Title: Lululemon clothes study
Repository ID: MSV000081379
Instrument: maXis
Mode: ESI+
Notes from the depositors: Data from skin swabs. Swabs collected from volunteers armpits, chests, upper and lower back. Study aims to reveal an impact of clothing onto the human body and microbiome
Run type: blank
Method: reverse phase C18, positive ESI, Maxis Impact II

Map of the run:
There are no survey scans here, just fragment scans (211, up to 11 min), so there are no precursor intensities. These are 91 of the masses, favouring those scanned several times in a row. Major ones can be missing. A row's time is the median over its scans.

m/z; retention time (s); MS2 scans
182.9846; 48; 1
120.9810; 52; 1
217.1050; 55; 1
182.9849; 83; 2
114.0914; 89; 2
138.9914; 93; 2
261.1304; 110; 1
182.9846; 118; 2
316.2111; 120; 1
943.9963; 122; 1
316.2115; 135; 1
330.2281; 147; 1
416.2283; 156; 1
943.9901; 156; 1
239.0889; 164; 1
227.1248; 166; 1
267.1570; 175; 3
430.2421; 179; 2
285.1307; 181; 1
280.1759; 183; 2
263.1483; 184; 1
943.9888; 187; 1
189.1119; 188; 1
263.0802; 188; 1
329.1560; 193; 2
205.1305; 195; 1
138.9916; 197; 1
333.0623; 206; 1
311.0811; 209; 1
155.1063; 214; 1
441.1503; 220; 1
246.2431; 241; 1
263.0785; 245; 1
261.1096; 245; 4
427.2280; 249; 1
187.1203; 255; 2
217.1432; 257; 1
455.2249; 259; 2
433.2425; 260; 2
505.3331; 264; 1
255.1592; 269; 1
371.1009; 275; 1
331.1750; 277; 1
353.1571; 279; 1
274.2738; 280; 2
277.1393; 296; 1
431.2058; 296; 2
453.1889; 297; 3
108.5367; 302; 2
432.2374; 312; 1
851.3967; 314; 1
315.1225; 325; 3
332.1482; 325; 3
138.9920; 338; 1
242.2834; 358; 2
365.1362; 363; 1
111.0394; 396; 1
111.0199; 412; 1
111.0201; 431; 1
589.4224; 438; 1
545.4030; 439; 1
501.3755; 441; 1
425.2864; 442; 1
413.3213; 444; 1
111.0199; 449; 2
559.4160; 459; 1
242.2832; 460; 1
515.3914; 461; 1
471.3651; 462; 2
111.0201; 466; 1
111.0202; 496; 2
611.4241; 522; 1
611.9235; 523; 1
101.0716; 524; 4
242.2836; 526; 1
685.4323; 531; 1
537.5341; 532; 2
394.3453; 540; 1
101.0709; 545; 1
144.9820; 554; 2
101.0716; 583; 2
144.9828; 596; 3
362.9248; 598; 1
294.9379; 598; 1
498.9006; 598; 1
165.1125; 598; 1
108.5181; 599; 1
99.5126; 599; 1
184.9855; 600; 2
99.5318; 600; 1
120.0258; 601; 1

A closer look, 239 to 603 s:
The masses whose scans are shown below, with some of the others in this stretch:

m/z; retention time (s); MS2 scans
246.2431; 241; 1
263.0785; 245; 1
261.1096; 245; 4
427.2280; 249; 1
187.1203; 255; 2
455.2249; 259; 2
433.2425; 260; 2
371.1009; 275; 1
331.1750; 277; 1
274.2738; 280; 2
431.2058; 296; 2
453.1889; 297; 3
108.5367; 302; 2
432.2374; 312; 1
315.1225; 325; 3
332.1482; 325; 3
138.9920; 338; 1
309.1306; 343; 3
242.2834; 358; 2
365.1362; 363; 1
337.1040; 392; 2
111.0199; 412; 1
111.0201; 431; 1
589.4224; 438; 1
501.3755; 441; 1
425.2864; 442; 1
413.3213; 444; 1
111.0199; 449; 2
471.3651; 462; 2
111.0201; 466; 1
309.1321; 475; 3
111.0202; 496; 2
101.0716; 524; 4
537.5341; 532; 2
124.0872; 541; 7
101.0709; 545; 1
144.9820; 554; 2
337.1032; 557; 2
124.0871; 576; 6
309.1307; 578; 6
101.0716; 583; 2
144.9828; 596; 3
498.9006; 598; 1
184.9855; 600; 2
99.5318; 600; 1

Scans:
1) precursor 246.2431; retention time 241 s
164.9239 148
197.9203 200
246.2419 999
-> Best ion formula, uncertain: C14H32NO2+. A better scan would help confirm this.

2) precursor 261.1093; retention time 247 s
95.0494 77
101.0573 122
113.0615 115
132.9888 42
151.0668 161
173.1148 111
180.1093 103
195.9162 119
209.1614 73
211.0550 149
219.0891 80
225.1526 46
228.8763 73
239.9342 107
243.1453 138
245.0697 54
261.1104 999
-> Composition C13H18NaO4+; not identified further. Another ion of the same compound would help confirm this.

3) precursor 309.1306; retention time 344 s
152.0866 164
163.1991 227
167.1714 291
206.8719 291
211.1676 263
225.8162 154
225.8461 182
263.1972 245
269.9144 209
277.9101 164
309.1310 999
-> Composition C14H22NaO6+; not identified further. Another ion of the same compound would help confirm this. Some main peaks are unassigned, so the spectrum may be mixed.

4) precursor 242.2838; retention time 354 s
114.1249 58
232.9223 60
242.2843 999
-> Best ion formula, uncertain: C16H36N+. A better scan would help confirm this.

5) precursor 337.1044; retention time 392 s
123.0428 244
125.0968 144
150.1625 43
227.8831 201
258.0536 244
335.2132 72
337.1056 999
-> [M+Na]+ of C18H18O5, probably Diethylene glycol dibenzoate, O=C(OCCOCCOC(=O)c1ccccc1)c1ccccc1. Another ion of the same compound would help confirm this. (p = 0.74).
Peaks: 125.0968 = C8H13O+ | 337.1056 = C18H18NaO5+ precursor

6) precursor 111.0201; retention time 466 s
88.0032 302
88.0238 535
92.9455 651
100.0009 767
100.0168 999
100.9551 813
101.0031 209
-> Best ion formula, uncertain: C2H8O3P+. A better scan would help confirm this. Some main peaks are unassigned, so the spectrum may be mixed.

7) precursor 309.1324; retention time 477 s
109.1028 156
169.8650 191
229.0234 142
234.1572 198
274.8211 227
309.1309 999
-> Best ion formula, uncertain: C14H22NaO6+. Another ion of the same compound would help confirm this.

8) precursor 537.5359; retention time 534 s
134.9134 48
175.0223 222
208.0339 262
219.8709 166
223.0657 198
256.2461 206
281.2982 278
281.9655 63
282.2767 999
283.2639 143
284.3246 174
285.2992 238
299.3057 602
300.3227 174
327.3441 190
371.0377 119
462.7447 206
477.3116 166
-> Candidate ion formulas, none certain: C34H69N2O2+ 0.21.

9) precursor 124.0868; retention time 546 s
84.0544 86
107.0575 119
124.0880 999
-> Composition C6H10N3+; not identified further. A better scan would help confirm this.

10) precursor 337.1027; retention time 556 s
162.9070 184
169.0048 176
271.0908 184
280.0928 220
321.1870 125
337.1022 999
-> Best ion formula, uncertain: C18H18NaO5+. Another ion of the same compound would help confirm this.

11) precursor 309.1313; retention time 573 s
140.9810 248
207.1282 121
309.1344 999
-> Likely formula C14H22O6 ([M+Na]+, ion C14H22NaO6+). Another ion of the same compound would help confirm this. (p = 0.90)

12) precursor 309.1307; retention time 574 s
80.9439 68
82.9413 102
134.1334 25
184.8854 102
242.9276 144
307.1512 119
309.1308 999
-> Composition C14H22NaO6+; not identified further. Another ion of the same compound would help confirm this.

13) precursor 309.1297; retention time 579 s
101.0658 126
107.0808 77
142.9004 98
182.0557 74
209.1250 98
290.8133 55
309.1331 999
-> Composition C14H22NaO6+; not identified further. Another ion of the same compound would help confirm this.

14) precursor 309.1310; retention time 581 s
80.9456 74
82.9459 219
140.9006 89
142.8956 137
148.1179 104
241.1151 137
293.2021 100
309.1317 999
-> Composition C14H22NaO6+; not identified further. Another ion of the same compound would help confirm this.

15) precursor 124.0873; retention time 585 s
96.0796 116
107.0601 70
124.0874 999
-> Best ion formula, uncertain: C6H10N3+. A better scan would help confirm this.

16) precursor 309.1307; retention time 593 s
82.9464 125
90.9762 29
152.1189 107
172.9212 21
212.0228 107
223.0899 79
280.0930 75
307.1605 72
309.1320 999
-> Best ion formula, uncertain: C14H22NaO6+. Another ion of the same compound would help confirm this.

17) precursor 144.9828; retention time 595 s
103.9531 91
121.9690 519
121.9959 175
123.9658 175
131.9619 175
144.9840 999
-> Best ion formula, uncertain: C5H2N2NaS+. A better scan would help confirm this. Some main peaks are unassigned, so the spectrum may be mixed.

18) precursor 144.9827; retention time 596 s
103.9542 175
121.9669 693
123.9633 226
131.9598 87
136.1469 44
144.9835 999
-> Best ion formula, uncertain: C5H2N2NaS+. A better scan would help confirm this.

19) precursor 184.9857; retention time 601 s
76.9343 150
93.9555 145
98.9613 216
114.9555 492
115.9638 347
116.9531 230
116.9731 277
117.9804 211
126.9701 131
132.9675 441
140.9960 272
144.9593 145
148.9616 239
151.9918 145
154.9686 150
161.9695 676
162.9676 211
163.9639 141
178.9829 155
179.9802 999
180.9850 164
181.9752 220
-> Reads as inorganic or metal-containing ion. (p = 0.80)

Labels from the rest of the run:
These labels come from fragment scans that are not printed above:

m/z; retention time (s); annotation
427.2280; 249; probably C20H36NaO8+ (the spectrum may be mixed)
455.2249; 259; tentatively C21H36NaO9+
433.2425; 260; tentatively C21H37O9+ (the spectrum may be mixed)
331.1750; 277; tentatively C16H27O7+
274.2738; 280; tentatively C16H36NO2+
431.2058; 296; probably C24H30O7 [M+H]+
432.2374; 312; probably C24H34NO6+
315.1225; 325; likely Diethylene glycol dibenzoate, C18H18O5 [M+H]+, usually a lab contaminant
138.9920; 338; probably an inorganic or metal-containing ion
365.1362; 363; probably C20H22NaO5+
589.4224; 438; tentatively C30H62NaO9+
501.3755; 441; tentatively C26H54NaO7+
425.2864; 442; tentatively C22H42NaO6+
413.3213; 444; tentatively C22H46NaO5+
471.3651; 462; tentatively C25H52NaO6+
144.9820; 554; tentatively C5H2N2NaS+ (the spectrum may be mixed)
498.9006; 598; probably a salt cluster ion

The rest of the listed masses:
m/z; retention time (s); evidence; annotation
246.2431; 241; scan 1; tentatively C14H32NO2+
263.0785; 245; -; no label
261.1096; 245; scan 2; probably C13H18NaO4+
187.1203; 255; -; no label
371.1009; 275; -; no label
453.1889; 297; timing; probably [M+Na]+ of the molecule that gives 431.2058 (C24H30O7)
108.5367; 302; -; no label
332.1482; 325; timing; probably [M+NH4]+ of the molecule that gives 315.1225 (likely Diethylene glycol dibenzoate), usually a lab contaminant
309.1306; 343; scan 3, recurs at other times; probably C14H22NaO6+ (the spectrum may be mixed) (perhaps background, or a peak's tail)
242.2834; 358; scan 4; tentatively C16H36N+
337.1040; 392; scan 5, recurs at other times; likely Diethylene glycol dibenzoate, C18H18O5 [M+Na]+, usually a lab contaminant (perhaps background, or a peak's tail)
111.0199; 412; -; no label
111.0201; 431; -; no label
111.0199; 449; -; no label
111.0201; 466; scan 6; tentatively C2H8O3P+ (the spectrum may be mixed)
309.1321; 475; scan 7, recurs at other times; tentatively C14H22NaO6+ (perhaps background, or a peak's tail)
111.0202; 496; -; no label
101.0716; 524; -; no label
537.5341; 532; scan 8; no label
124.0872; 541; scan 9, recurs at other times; probably C6H10N3+ (perhaps background, or a peak's tail)
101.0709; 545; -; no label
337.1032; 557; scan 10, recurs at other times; tentatively C18H18NaO5+ (perhaps background, or a peak's tail)
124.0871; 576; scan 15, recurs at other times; tentatively C6H10N3+ (perhaps background, or a peak's tail)
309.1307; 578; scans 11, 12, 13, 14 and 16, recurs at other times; probably C14H22O6 [M+Na]+ (perhaps background, or a peak's tail)
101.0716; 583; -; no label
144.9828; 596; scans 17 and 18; tentatively C5H2N2NaS+ (the spectrum may be mixed)
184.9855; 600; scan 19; probably an inorganic or metal-containing ion
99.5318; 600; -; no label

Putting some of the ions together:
- At 296 s, 2 masses probably come from one molecule, C24H30O7: 431.2058 [M+H]+ and 453.1889 [M+Na]+.
- At 325 s, 2 masses probably come from one molecule, likely Diethylene glycol dibenzoate (C18H18O5), usually a lab contaminant: 315.1225 [M+H]+ and 332.1482 [M+NH4]+.